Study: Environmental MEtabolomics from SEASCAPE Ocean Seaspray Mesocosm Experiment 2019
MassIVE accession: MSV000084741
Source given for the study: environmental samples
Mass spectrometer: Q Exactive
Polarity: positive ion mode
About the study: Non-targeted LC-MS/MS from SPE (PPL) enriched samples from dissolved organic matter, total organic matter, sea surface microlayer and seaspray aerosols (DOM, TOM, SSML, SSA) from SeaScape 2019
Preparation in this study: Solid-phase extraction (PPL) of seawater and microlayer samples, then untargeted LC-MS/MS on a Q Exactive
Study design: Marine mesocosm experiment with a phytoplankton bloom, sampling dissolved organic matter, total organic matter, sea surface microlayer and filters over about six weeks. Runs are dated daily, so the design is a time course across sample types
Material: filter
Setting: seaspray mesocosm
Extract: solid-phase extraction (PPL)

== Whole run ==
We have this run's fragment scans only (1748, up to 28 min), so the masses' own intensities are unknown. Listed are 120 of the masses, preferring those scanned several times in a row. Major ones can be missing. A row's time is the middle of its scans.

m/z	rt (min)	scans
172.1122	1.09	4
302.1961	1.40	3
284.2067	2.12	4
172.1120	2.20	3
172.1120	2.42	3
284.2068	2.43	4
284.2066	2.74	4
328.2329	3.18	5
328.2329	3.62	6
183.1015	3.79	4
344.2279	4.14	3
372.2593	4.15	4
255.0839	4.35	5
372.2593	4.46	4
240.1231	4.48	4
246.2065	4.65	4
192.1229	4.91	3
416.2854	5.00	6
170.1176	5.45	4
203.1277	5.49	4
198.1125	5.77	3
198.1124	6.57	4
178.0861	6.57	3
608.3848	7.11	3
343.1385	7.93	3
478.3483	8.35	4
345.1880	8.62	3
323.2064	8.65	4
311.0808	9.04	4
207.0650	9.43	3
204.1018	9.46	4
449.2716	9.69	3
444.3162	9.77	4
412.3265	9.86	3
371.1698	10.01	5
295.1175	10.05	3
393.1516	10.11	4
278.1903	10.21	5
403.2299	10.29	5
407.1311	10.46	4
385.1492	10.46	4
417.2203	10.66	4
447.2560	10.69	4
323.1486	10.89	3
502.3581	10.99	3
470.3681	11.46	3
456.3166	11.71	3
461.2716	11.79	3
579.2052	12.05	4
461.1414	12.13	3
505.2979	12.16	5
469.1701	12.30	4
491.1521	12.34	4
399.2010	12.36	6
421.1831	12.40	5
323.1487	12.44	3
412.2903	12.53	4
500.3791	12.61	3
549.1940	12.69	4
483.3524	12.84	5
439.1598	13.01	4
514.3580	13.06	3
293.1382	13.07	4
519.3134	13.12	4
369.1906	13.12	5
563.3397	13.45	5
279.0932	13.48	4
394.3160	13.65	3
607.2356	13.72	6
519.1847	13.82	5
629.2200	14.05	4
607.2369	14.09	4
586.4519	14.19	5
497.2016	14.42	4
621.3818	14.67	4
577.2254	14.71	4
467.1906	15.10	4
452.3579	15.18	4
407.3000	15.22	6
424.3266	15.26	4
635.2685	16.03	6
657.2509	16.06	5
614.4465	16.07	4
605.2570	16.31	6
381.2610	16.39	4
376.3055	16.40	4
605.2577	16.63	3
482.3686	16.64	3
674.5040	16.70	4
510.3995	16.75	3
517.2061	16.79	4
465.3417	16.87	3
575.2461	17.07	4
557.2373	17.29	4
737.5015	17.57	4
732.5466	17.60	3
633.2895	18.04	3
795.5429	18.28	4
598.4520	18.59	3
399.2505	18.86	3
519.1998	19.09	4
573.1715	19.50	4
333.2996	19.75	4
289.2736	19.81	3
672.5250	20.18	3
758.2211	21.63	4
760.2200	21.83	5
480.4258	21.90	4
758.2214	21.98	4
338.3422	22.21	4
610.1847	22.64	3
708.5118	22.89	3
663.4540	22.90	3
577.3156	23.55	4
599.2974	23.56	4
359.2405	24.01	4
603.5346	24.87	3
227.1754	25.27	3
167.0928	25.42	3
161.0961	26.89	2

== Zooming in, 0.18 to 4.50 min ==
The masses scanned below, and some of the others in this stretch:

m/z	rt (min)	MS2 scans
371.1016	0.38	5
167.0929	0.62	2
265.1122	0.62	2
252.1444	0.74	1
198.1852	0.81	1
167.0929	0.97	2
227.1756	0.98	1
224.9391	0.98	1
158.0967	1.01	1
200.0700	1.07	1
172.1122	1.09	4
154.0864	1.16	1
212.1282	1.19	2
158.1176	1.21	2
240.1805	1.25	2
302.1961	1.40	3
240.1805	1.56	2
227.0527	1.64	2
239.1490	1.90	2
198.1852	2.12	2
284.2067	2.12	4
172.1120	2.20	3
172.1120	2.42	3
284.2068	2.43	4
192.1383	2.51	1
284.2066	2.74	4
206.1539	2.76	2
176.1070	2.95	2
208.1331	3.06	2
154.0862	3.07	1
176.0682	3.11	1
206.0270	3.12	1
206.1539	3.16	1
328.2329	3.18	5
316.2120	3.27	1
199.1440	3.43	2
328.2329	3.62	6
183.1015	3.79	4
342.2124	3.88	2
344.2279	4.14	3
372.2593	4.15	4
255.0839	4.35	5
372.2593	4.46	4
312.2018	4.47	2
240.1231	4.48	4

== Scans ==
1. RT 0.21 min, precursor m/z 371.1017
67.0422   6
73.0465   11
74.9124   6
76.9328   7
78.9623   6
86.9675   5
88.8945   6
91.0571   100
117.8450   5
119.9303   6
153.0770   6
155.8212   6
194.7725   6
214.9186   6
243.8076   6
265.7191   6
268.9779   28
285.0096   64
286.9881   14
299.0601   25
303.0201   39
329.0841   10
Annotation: Reads as siloxane background ion. Estimated probability 0.95.

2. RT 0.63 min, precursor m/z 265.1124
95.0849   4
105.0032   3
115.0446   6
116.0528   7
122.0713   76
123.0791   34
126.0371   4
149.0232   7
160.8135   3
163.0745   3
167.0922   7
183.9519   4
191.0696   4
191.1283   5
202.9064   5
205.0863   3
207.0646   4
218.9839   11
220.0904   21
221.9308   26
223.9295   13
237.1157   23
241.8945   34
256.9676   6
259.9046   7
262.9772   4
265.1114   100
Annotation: Fragment formulas: 237.1157 C11H17N4S+, 220.0904 C11H14N3S+, 122.0713 C6H8N3+. Ion formula probably C12H17N4OS+. Estimated probability 0.80.

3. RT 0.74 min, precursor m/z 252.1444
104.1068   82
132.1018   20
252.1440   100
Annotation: Assigned product ions: 132.1018 C6H14NO2+, 104.1068 C5H14NO+. Ion C10H22NO6+, likely [M]+ of C10H22NO6; structure open. Estimated probability 0.80.
Chance of each structure for C10H22NO6 [M]+:
C[N+](C)(C)CCOC(=O)C(O)C(O)C(O)CO (in silico), p=20%
other, p=80%

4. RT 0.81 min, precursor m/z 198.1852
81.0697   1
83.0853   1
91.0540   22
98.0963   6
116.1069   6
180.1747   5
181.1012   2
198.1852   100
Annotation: Peaks explained: 180.1747 C12H22N+, 116.1069 C6H14NO+, 98.0963 C6H12N+, 91.0540 C7H7+, 83.0853 C6H11+, 81.0697 C6H9+. Tentatively 2-(cyclohexylamino)cyclohexan-1-ol, OC1CCCCC1NC1CCCCC1 (C12H23NO, [M+H]+). Estimated probability 0.63. Class: Organooxygen compounds.
Chance of each structure for C12H23NO [M+H]+:
2-(cyclohexylamino)cyclohexan-1-ol, OC1CCCCC1NC1CCCCC1, p=63%
other, p=37%

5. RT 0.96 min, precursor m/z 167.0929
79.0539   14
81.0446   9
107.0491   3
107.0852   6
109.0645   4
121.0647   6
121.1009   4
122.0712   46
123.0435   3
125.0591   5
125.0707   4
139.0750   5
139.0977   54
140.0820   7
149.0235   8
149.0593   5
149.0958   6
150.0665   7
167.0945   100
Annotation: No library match. Candidate ion formulas, none certain: C7H11N4O+ 0.89. If C7H11N4O+: assigned product ions: 150.0665 C7H8N3O+, 139.0977 C6H11N4+, 122.0712 C6H8N3+, 81.0446 C4H5N2+. Precursor loses NH3 to 150.0665, HCN to 140.0820, CO to 139.0977, CH3NO to 122.0712.

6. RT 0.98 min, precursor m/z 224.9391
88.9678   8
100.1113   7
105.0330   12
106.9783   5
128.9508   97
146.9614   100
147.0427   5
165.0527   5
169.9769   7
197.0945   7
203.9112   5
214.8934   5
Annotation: Reads as inorganic or metal-containing ion. Estimated probability 0.80.

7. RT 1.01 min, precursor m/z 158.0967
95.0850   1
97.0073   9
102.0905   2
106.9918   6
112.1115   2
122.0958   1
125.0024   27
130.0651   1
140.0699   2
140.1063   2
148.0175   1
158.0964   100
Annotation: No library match. No formula scored well. By mass alone: 130.0651 C9H8N+.

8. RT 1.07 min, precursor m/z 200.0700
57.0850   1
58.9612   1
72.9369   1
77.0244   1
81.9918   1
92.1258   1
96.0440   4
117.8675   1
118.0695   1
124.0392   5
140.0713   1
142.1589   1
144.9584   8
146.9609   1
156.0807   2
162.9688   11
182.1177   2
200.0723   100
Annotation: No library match. No formula scored well. Precursor loses CO2 to 156.0807. By mass alone: 156.0807 C11H10N+, 124.0392 C6H6NO2+.

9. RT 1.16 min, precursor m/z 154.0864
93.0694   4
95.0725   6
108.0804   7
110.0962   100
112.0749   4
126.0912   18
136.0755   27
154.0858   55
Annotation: The ion is C8H12NO2+. Estimated probability 1.00.

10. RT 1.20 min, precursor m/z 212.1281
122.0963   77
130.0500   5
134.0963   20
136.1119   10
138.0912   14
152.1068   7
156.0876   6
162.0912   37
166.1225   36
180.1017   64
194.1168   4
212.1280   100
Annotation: Fragments: 180.1017 C10H14NO2+, 122.0963 C8H12N+. Ion C11H18NO3+, likely [M+H]+ of C11H17NO3; structure open. Estimated probability 0.96.

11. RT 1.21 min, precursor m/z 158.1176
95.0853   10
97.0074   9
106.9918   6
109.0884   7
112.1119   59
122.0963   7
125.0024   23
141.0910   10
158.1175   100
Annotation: Assigned ions: 141.0910 C8H13O2+, 112.1119 C7H14N+, 95.0853 C7H11+. Ion C8H16NO2+, likely [M+H]+ of C8H15NO2; structure open. Estimated probability 0.94. Class: Carboxylic acids and derivatives.

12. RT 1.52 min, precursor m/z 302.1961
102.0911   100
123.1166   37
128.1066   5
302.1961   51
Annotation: Fragment formulas: 128.1066 C7H14NO+, 123.1166 C9H15+, 102.0911 C5H12NO+. Tentatively CC1(C)CC(OC(=O)CCC(=O)O)CC(C)(C)N1CCO (C15H27NO5, [M+H]+). Estimated probability 0.65.
Chance of each structure for C15H27NO5 [M+H]+:
CC1(C)CC(OC(=O)CCC(=O)O)CC(C)(C)N1CCO, p=65%
CC1(C)CC(O)CC(C)(C)N1CCOC(=O)CCC(=O)O, p=5%
CCON1C(C)(C)CC(OC(=O)CCC(=O)O)CC1(C)C, p=4%
CC(O)N1C(C)(C)CC(OC(=O)CCC(=O)O)CC1(C)C, p=3%
other, p=23%

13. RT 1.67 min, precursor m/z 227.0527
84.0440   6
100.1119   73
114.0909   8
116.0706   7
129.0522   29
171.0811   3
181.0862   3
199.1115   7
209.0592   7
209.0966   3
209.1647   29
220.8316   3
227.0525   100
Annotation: Ion C8H12NaO6+, likely [M+Na]+ of C8H12O6; structure open.

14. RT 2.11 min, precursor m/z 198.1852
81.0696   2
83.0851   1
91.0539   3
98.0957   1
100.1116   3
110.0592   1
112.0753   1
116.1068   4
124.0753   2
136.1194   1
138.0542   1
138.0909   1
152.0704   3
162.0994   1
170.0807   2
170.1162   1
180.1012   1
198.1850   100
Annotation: Peaks explained: 116.1068 C6H14NO+, 100.1116 C6H14N+, 91.0539 C7H7+, 81.0696 C6H9+. Ion C12H24NO+, likely [M+H]+ of C12H23NO; structure open. Estimated probability 0.86.

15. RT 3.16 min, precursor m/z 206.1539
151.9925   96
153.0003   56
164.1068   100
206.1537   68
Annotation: The ion is C13H20NO+.

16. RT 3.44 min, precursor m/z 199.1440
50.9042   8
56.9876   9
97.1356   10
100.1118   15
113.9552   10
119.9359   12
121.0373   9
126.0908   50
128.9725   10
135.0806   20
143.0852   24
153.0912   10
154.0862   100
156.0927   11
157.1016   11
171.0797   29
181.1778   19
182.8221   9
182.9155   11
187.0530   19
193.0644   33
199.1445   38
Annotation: Assigned ions: 154.0862 C8H12NO2+, 135.0806 C9H11O+, 126.0908 C7H12NO+, 100.1118 C6H14N+. Ion formula probably C10H19N2O2+. Estimated probability 0.80.

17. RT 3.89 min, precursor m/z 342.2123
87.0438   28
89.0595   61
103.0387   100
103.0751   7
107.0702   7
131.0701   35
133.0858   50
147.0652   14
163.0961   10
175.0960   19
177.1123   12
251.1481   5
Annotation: Assigned product ions: 133.0858 C6H13O3+, 131.0701 C6H11O3+, 103.0387 C4H7O3+, 89.0595 C4H9O2+. [M+NH4]+ of C14H28O8; a weak lead is CCOC(=O)COCCOCCOCCOCCOCCO or something close to it. Estimated probability 0.51.
Chance of each structure for C14H28O8 [M+NH4]+:
CCOC(=O)COCCOCCOCCOCCOCCO, p=42%
other, p=58%

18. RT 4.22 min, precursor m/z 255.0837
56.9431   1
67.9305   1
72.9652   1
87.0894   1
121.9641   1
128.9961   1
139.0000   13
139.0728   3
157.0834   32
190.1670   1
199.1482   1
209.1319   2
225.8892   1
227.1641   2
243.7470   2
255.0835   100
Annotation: Ion C10H16NaO6+, likely [M+Na]+ of C10H16O6; structure open. This scan alone may not settle the call. Estimated probability 0.93.
Chance of each structure for C10H16O6 [M+Na]+:
4-[2,2-bis(hydroxymethyl)butoxy]-4-oxobut-2-enoic acid, CCC(CO)(CO)COC(=O)C=CC(=O)O, p=17%
other, p=83%

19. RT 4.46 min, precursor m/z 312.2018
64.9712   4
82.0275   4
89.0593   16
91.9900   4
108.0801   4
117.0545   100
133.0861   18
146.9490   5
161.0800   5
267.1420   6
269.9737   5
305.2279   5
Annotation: Ion C13H30NO7+, likely [M+NH4]+ of C13H26O7; structure open. This scan alone may not settle the call. Estimated probability 0.89.
Chance of each structure for C13H26O7 [M+NH4]+:
COCCOCCOCCOCCOCCC(=O)OC, p=25%
other, p=75%

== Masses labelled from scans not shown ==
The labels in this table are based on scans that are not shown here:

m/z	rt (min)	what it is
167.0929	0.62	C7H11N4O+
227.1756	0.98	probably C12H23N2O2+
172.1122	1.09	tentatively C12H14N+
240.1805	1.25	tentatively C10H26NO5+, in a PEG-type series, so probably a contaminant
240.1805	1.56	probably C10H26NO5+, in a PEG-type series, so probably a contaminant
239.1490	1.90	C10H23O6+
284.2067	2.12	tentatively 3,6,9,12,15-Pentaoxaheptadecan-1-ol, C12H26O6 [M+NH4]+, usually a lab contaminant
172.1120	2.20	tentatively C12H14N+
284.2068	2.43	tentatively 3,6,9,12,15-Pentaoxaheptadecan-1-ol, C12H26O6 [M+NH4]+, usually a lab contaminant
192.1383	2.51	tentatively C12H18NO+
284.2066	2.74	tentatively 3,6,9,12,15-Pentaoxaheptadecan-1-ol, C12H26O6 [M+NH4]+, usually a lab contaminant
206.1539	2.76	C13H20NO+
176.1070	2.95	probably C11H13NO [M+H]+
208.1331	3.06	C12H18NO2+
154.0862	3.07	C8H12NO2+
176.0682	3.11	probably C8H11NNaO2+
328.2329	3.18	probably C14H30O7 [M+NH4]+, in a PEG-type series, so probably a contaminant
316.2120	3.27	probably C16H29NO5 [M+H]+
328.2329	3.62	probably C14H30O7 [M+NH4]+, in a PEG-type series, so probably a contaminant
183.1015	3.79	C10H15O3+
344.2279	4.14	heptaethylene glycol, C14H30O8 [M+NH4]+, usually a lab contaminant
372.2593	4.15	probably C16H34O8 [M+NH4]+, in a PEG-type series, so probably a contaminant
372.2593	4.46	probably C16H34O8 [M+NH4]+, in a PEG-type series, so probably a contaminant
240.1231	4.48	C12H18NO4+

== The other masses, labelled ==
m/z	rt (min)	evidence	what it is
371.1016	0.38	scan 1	probably a siloxane background ion
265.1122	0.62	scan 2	tentatively C12H17N4OS+
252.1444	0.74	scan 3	probably C10H22NO6 [M]+
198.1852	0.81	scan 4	tentatively 2-(cyclohexylamino)cyclohexan-1-ol, C12H23NO [M+H]+
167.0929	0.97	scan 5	unknown
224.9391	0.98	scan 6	probably an inorganic or metal-containing ion
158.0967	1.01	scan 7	unknown
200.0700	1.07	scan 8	unknown
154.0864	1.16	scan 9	C8H12NO2+
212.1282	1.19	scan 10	probably C11H17NO3 [M+H]+
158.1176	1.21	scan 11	probably C8H15NO2 [M+H]+
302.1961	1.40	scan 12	tentatively CC1(C)CC(OC(=O)CCC(=O)O)CC(C)(C)N1CCO, C15H27NO5 [M+H]+, usually a lab contaminant
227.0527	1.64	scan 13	probably C8H12O6 [M+Na]+
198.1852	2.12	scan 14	probably C12H23NO [M+H]+
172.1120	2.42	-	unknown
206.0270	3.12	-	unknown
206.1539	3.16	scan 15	probably C13H20NO+
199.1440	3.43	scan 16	tentatively C10H19N2O2+
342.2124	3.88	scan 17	tentatively CCOC(=O)COCCOCCOCCOCCOCCO or an isomer, C14H28O8 [M+NH4]+, usually a lab contaminant
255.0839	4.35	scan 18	probably C10H16O6 [M+Na]+
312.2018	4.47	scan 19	probably C13H26O7 [M+NH4]+